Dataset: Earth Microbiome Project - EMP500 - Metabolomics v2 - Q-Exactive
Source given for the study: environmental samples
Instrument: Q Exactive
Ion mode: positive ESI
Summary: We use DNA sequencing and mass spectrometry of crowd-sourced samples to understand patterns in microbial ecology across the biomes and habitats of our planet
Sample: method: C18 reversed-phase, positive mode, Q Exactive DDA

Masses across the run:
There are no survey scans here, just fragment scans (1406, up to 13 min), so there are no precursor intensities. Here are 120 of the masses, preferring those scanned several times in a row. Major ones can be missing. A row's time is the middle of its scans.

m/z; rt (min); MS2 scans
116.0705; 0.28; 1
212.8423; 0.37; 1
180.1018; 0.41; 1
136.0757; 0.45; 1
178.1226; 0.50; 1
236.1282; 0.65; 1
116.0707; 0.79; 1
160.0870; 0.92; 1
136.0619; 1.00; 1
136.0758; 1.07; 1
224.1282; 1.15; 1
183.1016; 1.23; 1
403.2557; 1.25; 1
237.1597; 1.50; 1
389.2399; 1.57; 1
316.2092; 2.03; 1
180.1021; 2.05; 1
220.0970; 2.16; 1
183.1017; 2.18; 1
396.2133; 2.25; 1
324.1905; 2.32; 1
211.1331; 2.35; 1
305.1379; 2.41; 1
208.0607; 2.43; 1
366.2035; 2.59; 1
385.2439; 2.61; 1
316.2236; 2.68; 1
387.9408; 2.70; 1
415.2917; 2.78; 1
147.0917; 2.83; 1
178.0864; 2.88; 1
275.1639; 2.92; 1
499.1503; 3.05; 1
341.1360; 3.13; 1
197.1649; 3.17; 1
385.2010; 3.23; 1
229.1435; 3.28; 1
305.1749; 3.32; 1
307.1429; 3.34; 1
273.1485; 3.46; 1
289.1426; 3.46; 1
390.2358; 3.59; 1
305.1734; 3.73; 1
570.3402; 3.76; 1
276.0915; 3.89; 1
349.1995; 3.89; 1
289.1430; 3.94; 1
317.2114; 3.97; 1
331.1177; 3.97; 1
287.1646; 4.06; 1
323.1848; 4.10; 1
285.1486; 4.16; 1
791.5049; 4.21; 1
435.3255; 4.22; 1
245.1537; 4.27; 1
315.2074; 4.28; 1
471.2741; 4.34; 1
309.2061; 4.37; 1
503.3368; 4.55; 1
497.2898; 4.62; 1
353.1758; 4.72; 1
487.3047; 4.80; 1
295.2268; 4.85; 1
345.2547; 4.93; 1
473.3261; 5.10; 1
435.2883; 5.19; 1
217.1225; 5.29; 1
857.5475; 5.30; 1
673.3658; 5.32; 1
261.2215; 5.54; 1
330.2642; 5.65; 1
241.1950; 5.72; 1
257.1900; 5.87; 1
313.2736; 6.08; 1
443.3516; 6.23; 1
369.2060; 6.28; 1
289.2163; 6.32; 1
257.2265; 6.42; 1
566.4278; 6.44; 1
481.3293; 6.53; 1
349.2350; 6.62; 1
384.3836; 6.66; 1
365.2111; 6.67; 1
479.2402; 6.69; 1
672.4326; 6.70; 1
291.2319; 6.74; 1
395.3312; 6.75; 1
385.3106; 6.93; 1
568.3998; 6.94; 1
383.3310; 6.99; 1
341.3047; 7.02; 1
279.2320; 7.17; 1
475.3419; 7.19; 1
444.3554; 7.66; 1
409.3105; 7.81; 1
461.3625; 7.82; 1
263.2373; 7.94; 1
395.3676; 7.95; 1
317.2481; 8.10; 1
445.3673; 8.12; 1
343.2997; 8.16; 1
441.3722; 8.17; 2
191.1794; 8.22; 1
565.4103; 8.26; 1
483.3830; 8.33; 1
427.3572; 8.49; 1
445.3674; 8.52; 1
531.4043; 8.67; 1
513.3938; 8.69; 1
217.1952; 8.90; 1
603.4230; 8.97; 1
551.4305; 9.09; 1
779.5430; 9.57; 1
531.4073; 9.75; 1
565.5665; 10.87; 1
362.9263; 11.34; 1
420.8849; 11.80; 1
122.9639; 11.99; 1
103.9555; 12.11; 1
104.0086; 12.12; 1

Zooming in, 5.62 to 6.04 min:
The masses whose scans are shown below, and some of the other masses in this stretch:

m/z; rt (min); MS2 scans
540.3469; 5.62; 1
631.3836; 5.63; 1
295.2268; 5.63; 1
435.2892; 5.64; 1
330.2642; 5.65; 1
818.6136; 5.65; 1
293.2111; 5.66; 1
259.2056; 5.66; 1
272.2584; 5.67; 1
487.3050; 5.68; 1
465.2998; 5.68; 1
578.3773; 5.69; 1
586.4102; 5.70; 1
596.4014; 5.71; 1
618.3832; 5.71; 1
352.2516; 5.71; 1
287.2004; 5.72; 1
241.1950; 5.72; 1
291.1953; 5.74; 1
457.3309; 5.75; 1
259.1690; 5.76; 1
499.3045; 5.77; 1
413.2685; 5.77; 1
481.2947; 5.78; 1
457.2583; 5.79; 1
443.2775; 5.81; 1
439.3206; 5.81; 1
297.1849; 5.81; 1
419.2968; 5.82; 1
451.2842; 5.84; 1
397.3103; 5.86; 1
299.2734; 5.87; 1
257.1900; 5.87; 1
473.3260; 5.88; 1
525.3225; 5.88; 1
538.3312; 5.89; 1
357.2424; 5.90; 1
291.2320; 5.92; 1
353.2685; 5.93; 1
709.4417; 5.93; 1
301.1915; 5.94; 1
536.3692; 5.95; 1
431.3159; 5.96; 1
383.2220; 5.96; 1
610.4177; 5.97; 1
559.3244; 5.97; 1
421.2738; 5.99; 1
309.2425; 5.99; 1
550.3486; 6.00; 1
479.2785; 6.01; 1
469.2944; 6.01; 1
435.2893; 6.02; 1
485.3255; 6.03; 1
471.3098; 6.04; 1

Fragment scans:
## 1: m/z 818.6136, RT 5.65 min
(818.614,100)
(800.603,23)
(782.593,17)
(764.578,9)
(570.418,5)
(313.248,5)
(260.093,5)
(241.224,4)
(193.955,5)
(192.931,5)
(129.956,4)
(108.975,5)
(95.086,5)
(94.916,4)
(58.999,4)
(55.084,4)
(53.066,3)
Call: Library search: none. No formula scored well. Mass differences fit H2O to 800.603, 2 H2O to 782.593. Fragments with one fitting formula: 95.086 C7H11+.

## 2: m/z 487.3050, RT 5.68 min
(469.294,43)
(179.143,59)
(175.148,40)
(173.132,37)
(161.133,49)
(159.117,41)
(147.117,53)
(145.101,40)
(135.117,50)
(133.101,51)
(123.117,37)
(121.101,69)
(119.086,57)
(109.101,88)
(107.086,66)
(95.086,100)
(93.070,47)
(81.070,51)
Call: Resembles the [M+H]+ spectrum of Alisol C monoacetate (CC(=O)OC(CC(C)C1=C2CC(O)C3C4(C)CCC(=O)C(C)(C)C4CCC3(C)C2(C)CC1=O)C1OC1(C)C, m/z 529.3524); the precursor differs by -C3H6. So [M+H]+ of C29H42O6. The link is tentative.
Annotated peaks: 81.070 C6H9+; 93.070 C7H9+; 95.086 C7H11+; 107.086 C8H11+; 109.101 C8H13+; 119.086 C9H11+

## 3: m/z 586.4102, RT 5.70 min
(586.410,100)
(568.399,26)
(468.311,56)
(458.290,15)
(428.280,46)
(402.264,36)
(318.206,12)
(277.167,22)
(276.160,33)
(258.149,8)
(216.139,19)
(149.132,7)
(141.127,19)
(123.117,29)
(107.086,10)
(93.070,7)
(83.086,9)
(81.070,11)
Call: Best ion formula, uncertain: C35H56NO6+.
Annotated peaks: 81.070 C6H9+; 83.086 C6H11+; 93.070 C7H9+; 107.086 C8H11+; 141.127 C9H17O+; 149.132 C11H17+; 216.139 C14H18NO+; 258.149 C16H20NO2+; 276.160 C16H22NO3+; 277.167 C16H23NO3+•; 318.206 C19H28NO3+; 402.264 C24H36NO4+; 428.280 C26H38NO4+; 458.290 C27H40NO5+; 468.311 C29H42NO4+; 568.399 C35H54NO5+ (loss of H2O); 586.410 precursor

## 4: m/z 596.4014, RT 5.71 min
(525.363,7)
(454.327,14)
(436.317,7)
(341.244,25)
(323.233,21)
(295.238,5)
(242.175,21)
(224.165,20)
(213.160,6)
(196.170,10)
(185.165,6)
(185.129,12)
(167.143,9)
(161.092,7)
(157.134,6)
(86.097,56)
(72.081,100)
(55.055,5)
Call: Ion C30H54N5O7+, likely [M+H]+ of C30H53N5O7; structure open. A better scan would help confirm this.
Chance of each structure for C30H53N5O7 [M+H]+: 0.21 Isariin B, CCCCCCC1CC(=O)NCC(=O)NC(C(C)C)C(=O)NC(CC(C)C)C(=O)NC(C)C(=O)NC(C(C)C)C(=O)O1; 0.13 CCCCC(C)C1CC(=O)NCC(=O)NC(C(C)C)C(=O)NC(CC(C)C)C(=O)NC(C)C(=O)NC(C(C)C)C(=O)O1; 0.66 other
Annotated peaks: 55.055 C4H7+; 72.081 C4H10N+; 86.097 C5H12N+; 157.134 C8H17N2O+; 161.092 C6H13N2O3+; 167.143 C11H19O+; 185.129 C9H17N2O2+; 185.165 C10H21N2O+; 196.170 C12H22NO+; 213.160 C11H21N2O2+; 224.165 C13H22NO2+; 242.175 C13H24NO3+; 295.238 C17H31N2O2+; 323.233 C18H31N2O3+; 341.244 C18H33N2O4+; 436.317 C24H42N3O4+; 454.327 C24H44N3O5+

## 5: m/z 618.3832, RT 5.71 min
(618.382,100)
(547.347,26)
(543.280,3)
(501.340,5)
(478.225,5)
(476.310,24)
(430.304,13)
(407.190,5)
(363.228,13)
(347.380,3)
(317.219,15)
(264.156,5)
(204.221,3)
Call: Comes out with scan 4, and together they fit one molecule, C30H53N5O7, as [M+H]+ there and [M+Na]+ here. The ion is then C30H53N5NaO7+.
Chance of each structure for C30H53N5O7 [M+Na]+: 0.13 Isariin B, CCCCCCC1CC(=O)NCC(=O)NC(C(C)C)C(=O)NC(CC(C)C)C(=O)NC(C)C(=O)NC(C(C)C)C(=O)O1; 0.13 CCCCC(C)C1CC(=O)NCC(=O)NC(C(C)C)C(=O)NC(CC(C)C)C(=O)NC(C)C(=O)NC(C(C)C)C(=O)O1; 0.07 emericellamide C, CCCCCCCC1OC(=O)C(C)NC(=O)C(C)NC(=O)C(CC(C)C)NC(=O)C(C(C)C)NC(=O)CNC(=O)C1C; 0.07 emericellamide D, CCCCCCC(C)C1CC(=O)NCC(=O)NC(C(C)C)C(=O)NC(CC(C)C)C(=O)NC(C)C(=O)NC(C)C(=O)O1; 0.60 other
Annotated peaks: 264.156 C10H22N3O5+; 363.228 C20H31N2O4+; 407.190 C17H28N4NaO6+; 430.304 C23H41N3NaO3+; 476.310 C24H43N3NaO5+; 501.340 C26H46N4NaO4+; 547.347 C27H48N4NaO6+ (loss of C3H5NO); 618.382 precursor

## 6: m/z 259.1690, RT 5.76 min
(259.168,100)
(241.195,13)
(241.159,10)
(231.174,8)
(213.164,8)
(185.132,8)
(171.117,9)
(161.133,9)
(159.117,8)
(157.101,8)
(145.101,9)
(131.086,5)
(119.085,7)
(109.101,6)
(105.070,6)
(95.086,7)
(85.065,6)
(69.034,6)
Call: The ion is C17H23O2+.
Annotated peaks: 69.034 C4H5O+; 85.065 C5H9O+; 95.086 C7H11+; 105.070 C8H9+; 109.101 C8H13+; 119.085 C9H11+; 131.086 C10H11+; 157.101 C12H13+; 171.117 C13H15+ (loss of C4H8O2); 185.132 C14H17+ (loss of C3H6O2); 213.164 C16H21+ (loss of CH2O2); 231.174 C16H23O+ (loss of CO); 241.159 C17H21O+ (loss of H2O); 259.168 precursor

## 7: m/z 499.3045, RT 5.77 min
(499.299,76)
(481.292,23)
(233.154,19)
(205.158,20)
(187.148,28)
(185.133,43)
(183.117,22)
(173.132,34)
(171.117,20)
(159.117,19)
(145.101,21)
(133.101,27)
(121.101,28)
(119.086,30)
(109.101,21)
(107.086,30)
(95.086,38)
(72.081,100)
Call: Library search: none. No formula scored well. Fragments with one fitting formula: 171.117 C13H15+, 119.086 C9H11+, 109.101 C8H13+, 107.086 C8H11+, 95.086 C7H11+, 72.081 C4H10N+.

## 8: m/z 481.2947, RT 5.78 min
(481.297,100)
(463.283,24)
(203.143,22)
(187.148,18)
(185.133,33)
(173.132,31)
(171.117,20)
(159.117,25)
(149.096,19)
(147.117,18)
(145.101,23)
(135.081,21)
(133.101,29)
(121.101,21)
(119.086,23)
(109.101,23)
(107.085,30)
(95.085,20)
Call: The ion is C30H41O5+.
Annotated peaks: 95.085 C7H11+; 107.085 C8H11+; 109.101 C8H13+; 119.086 C9H11+; 135.081 C9H11O+; 149.096 C10H13O+; 171.117 C13H15+; 185.133 C14H17+; 187.148 C14H19+; 203.143 C14H19O+; 463.283 C30H39O4+ (loss of H2O); 481.297 precursor

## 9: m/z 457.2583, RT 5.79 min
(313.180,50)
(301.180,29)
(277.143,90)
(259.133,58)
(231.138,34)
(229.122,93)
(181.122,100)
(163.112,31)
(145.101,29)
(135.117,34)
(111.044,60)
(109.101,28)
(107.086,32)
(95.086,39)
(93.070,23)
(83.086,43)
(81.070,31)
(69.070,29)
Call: The ion is C27H37O6+.
Annotated peaks: 69.070 C5H9+; 81.070 C6H9+; 83.086 C6H11+; 93.070 C7H9+; 95.086 C7H11+; 107.086 C8H11+; 109.101 C8H13+; 111.044 C6H7O2+; 163.112 C11H15O+; 181.122 C11H17O2+; 229.122 C15H17O2+; 231.138 C15H19O2+; 259.133 C16H19O3+; 277.143 C16H21O4+; 301.180 C19H25O3+; 313.180 C20H25O3+

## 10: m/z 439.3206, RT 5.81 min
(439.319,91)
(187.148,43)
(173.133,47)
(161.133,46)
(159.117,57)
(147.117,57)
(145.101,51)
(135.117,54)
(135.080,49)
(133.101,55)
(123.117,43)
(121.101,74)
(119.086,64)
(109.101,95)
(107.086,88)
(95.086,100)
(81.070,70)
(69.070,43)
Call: Level 3: related to the [M+H-H2O]+ ion of enoxolone, CC1(C(=O)O)CCC2(C)CCC3(C)C(=CC(=O)C4C5(C)CCC(O)C(C)(C)C5CCC43C)C2C1, with -CH2 (-14.0157 Da). Ion formula C29H43O3+. Treat the relationship as a lead only.
Annotated peaks: 69.070 C5H9+; 81.070 C6H9+; 95.086 C7H11+; 107.086 C8H11+; 109.101 C8H13+; 119.086 C9H11+; 135.080 C9H11O+; 187.148 C14H19+; 439.319 precursor

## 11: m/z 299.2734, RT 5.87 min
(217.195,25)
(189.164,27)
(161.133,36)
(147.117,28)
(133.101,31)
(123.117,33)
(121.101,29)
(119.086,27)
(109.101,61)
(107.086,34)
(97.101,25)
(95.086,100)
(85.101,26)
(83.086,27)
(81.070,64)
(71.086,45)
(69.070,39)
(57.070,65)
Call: The ion is C22H35+. A better scan would help confirm this.
Annotated peaks: 57.070 C4H9+; 69.070 C5H9+; 71.086 C5H11+; 81.070 C6H9+; 83.086 C6H11+; 85.101 C6H13+; 95.086 C7H11+; 97.101 C7H13+; 107.086 C8H11+; 109.101 C8H13+; 119.086 C9H11+; 189.164 C14H21+; 217.195 C16H25+ (loss of C6H10)

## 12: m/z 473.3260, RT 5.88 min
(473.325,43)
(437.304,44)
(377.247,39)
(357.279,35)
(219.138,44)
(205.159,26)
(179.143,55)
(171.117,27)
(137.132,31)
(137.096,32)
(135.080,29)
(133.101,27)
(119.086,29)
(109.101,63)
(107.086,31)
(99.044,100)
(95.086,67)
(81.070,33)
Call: The ion is C29H45O5+.
Annotated peaks: 81.070 C6H9+; 95.086 C7H11+; 99.044 C5H7O2+; 107.086 C8H11+; 109.101 C8H13+; 119.086 C9H11+; 135.080 C9H11O+; 137.096 C9H13O+; 137.132 C10H17+; 171.117 C13H15+; 179.143 C12H19O+; 205.159 C14H21O+; 219.138 C14H19O2+; 357.279 C24H37O2+; 377.247 C26H33O2+; 437.304 C29H41O3+ (loss of 2 H2O); 473.325 precursor

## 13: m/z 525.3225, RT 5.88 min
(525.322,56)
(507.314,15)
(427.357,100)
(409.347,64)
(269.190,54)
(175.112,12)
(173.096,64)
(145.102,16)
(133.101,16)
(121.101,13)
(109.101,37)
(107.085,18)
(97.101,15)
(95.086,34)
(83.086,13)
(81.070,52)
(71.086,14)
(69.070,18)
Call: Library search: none. No formula scored well. Fragments with one fitting formula: 109.101 C8H13+, 107.085 C8H11+, 97.101 C7H13+, 95.086 C7H11+, 83.086 C6H11+, 81.070 C6H9+, 71.086 C5H11+, 69.070 C5H9+.

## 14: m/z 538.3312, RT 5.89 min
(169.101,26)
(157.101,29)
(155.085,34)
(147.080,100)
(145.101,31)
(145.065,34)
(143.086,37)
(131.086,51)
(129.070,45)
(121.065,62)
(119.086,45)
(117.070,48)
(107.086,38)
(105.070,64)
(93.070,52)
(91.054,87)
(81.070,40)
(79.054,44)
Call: Best ion formula, uncertain: C29H49NO6P+. This ion alone may not settle the call.
Annotated peaks: 79.054 C6H7+; 81.070 C6H9+; 91.054 C7H7+; 93.070 C7H9+; 105.070 C8H9+; 107.086 C8H11+; 117.070 C9H9+; 119.086 C9H11+; 121.065 C8H9O+; 129.070 C10H9+; 131.086 C10H11+; 143.086 C11H11+; 145.065 C10H9O+; 147.080 C10H11O+; 155.085 C12H11+; 157.101 C12H13+; 169.101 C13H13+

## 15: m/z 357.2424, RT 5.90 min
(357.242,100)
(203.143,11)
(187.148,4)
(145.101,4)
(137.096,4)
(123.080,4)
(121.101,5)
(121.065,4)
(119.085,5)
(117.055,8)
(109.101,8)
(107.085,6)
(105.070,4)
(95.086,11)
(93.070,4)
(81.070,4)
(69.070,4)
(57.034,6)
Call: The ion is C23H33O3+.
Annotated peaks: 57.034 C3H5O+; 69.070 C5H9+; 81.070 C6H9+; 93.070 C7H9+; 95.086 C7H11+; 105.070 C8H9+; 107.085 C8H11+; 109.101 C8H13+; 117.055 C5H9O3+; 119.085 C9H11+; 121.065 C8H9O+; 123.080 C8H11O+; 137.096 C9H13O+; 187.148 C14H19+; 203.143 C14H19O+; 357.242 precursor

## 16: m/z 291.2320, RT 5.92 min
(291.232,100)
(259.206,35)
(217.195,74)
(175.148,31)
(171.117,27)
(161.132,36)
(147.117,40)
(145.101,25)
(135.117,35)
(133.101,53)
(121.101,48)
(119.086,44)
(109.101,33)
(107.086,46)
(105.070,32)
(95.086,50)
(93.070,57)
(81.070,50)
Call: The ion is C19H31O2+.
Annotated peaks: 81.070 C6H9+; 93.070 C7H9+; 95.086 C7H11+; 105.070 C8H9+; 107.086 C8H11+; 109.101 C8H13+; 119.086 C9H11+; 175.148 C13H19+; 217.195 C16H25+ (loss of C3H6O2); 259.206 C18H27O+ (loss of CH4O); 291.232 precursor

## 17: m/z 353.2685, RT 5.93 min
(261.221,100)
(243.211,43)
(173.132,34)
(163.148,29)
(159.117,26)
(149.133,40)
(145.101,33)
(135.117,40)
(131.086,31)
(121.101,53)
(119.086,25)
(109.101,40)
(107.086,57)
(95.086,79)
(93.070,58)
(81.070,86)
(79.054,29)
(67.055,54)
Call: Tentatively the lipid MG 18:3 (C21H36O4, [M+H]+).
Annotated peaks: 67.055 C5H7+; 79.054 C6H7+; 81.070 C6H9+; 93.070 C7H9+; 95.086 C7H11+; 107.086 C8H11+; 109.101 C8H13+; 119.086 C9H11+; 131.086 C10H11+; 149.133 C11H17+; 163.148 C12H19+; 243.211 C18H27+; 261.221 C18H29O+ (loss of C3H8O3)

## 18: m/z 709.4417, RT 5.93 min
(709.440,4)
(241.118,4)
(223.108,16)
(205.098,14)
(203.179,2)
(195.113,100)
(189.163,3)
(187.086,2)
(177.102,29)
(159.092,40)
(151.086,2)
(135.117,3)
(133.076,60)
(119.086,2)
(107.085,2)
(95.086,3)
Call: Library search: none. Candidate ion formulas, none certain: C41H61N2O8+ 0.15. Fragments with one fitting formula: 159.092 C10H11N2+, 133.076 C8H9N2+. Possible markers: 159.092 (tryptophan immonium).

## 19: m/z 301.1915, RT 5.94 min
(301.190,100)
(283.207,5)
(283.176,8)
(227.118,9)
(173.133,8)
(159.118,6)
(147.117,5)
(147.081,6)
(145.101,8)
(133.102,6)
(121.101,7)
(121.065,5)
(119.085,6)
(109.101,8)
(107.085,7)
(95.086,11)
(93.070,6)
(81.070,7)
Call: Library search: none. No formula scored well. Fragments with one fitting formula: 121.065 C8H9O+, 119.085 C9H11+, 109.101 C8H13+, 107.085 C8H11+, 95.086 C7H11+, 93.070 C7H9+, 81.070 C6H9+.

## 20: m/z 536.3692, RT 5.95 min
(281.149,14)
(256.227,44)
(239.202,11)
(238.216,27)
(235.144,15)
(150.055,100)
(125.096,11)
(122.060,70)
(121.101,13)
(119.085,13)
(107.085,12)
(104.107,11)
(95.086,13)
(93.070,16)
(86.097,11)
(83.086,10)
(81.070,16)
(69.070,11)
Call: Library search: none. No formula scored well. Fragments with one fitting formula: 125.096 C8H13O+, 122.060 C7H8NO+, 119.085 C9H11+, 107.085 C8H11+, 104.107 C5H14NO+, 95.086 C7H11+, 93.070 C7H9+, 86.097 C5H12N+, 83.086 C6H11+, 81.070 C6H9+, 69.070 C5H9+.

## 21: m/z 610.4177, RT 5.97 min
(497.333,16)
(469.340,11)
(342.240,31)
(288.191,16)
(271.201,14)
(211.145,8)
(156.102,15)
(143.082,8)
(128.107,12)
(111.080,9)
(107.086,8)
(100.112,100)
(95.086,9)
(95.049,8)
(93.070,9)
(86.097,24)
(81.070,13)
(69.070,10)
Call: Best ion formula, uncertain: C31H56N5O7+.
Annotated peaks: 69.070 C5H9+; 81.070 C6H9+; 86.097 C5H12N+; 93.070 C7H9+; 95.049 C6H7O+; 95.086 C7H11+; 100.112 C6H14N+; 107.086 C8H11+; 111.080 C7H11O+; 128.107 C7H14NO+; 143.082 C6H11N2O2+; 156.102 C8H14NO2+; 211.145 C11H19N2O2+; 288.191 C13H26N3O4+; 497.333 C25H45N4O6+

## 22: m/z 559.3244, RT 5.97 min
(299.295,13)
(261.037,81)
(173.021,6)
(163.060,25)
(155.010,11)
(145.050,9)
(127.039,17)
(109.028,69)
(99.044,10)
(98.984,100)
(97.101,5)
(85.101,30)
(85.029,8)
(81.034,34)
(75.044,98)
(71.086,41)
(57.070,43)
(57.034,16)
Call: Tentatively the lipid LPI O-16:0 (C25H51O11P, [M+H]+).
Annotated peaks: 57.034 C3H5O+; 57.070 C4H9+; 71.086 C5H11+; 75.044 C3H7O2+; 81.034 C5H5O+; 85.029 C4H5O2+; 85.101 C6H13+; 97.101 C7H13+; 98.984 H4O4P+; 99.044 C5H7O2+; 109.028 C6H5O2+; 127.039 C6H7O3+; 145.050 C6H9O4+; 155.010 C3H8O5P+; 163.060 C6H11O5+; 173.021 C3H10O6P+; 261.037 C6H14O9P+; 299.295 C19H39O2+

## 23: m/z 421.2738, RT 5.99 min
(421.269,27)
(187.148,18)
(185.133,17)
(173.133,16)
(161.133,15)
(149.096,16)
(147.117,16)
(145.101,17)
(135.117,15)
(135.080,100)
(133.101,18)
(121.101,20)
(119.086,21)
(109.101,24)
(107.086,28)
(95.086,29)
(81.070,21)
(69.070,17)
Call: The ion is C28H37O3+.
Annotated peaks: 69.070 C5H9+; 81.070 C6H9+; 95.086 C7H11+; 107.086 C8H11+; 109.101 C8H13+; 119.086 C9H11+; 135.080 C9H11O+; 149.096 C10H13O+; 185.133 C14H17+; 187.148 C14H19+; 421.269 precursor

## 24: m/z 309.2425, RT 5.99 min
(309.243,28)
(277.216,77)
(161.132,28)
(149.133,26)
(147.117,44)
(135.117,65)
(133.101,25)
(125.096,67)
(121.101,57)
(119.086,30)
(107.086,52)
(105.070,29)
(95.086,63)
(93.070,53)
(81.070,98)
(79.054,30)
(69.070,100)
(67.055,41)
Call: Tentatively the lipid FA 18:3;O methyl ester (C19H32O3, [M+H]+).
Annotated peaks: 67.055 C5H7+; 69.070 C5H9+; 79.054 C6H7+; 81.070 C6H9+; 93.070 C7H9+; 95.086 C7H11+; 105.070 C8H9+; 107.086 C8H11+; 119.086 C9H11+; 125.096 C8H13O+; 149.133 C11H17+; 277.216 C18H29O2+ (loss of CH4O); 309.243 precursor

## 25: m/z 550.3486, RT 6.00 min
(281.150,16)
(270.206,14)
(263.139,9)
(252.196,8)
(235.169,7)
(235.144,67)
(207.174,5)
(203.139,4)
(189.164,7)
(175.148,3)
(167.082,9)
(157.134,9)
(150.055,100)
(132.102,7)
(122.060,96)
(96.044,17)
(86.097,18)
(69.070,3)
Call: Best ion formula, uncertain: C29H48N3O7+.
Annotated peaks: 86.097 C5H12N+; 96.044 C5H6NO+; 122.060 C7H8NO+; 132.102 C6H14NO2+; 150.055 C8H8NO2+; 157.134 C8H17N2O+; 167.082 C8H11N2O2+; 189.164 C14H21+; 207.174 C14H23O+; 235.144 C13H19N2O2+; 235.169 C15H23O2+; 252.196 C15H26NO2+; 263.139 C14H19N2O3+; 270.206 C15H28NO3+; 281.150 C14H21N2O4+

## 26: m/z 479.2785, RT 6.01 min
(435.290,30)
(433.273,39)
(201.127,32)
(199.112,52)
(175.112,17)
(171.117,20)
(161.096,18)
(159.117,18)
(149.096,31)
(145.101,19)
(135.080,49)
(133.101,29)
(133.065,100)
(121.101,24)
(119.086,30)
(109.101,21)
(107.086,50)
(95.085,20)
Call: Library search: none. Candidate ion formulas, none certain: C30H39O5+ 0.72; C22H43N2O7S+ 0.24. Assuming C30H39O5+: fragment formulas: 435.290 C29H39O3+, 433.273 C29H37O3+, 201.127 C14H17O+, 199.112 C14H15O+, 175.112 C12H15O+, 171.117 C13H15+, 161.096 C11H13O+, 149.096 C10H13O+, 135.080 C9H11O+, 133.065 C9H9O+, 119.086 C9H11+, 109.101 C8H13+, 107.086 C8H11+, 95.085 C7H11+. Mass differences fit CO2 to 435.290, CH2O2 to 433.273.

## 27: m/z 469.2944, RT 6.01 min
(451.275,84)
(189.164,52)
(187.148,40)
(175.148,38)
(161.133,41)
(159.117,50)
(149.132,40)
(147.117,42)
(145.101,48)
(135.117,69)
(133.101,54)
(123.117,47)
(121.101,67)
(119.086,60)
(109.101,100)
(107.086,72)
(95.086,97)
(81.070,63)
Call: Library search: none. No formula scored well. Fragments with one fitting formula: 149.132 C11H17+, 119.086 C9H11+, 109.101 C8H13+, 107.086 C8H11+, 95.086 C7H11+, 81.070 C6H9+.

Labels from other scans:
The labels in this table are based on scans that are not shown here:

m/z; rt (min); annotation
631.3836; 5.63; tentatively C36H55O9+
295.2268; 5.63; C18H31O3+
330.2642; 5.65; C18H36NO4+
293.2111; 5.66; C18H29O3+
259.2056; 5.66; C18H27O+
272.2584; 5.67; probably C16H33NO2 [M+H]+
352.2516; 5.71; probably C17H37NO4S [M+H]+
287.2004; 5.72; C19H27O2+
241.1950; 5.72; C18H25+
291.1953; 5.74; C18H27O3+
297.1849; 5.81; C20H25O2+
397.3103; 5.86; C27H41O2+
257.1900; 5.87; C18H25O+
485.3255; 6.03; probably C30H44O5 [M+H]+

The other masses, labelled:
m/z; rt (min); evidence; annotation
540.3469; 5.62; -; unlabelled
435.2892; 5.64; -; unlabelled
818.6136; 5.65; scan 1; unlabelled
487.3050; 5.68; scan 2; probably C29H42O6 [M+H]+
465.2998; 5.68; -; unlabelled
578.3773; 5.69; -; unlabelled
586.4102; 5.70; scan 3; tentatively C35H56NO6+
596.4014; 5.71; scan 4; probably C30H53N5O7 [M+H]+
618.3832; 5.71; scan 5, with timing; probably [M+Na]+ of the molecule that gives 596.4014 (C30H53N5O7)
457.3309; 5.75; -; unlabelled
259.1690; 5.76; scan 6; C17H23O2+
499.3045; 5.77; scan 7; unlabelled
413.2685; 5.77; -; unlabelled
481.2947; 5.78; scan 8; C30H41O5+
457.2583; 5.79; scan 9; C27H37O6+
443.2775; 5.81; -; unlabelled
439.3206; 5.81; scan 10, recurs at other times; C29H43O3+ (perhaps background, or a peak's tail)
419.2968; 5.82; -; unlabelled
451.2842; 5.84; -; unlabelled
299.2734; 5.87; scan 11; probably C22H35+
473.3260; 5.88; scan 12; C29H45O5+
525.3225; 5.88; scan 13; unlabelled
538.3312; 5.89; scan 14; tentatively C29H49NO6P+
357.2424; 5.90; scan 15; C23H33O3+
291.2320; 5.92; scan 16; C19H31O2+
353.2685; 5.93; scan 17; tentatively MG 18:3, C21H36O4 [M+H]+
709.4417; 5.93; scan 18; unlabelled
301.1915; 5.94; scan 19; unlabelled
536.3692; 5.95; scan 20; unlabelled
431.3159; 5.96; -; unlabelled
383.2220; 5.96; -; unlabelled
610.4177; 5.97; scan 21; tentatively C31H56N5O7+
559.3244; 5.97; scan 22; tentatively LPI O-16:0, C25H51O11P [M+H]+
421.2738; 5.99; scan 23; C28H37O3+
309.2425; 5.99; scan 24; tentatively FA 18:3;O methyl ester, C19H32O3 [M+H]+
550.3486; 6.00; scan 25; tentatively C29H48N3O7+
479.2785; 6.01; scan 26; unlabelled
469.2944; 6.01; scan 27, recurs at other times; unlabelled (perhaps background, or a peak's tail)
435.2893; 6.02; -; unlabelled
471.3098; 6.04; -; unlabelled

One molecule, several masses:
- At 5.71 min, 2 masses probably come from one molecule, C30H53N5O7: 596.4014 [M+H]+ and 618.3832 [M+Na]+.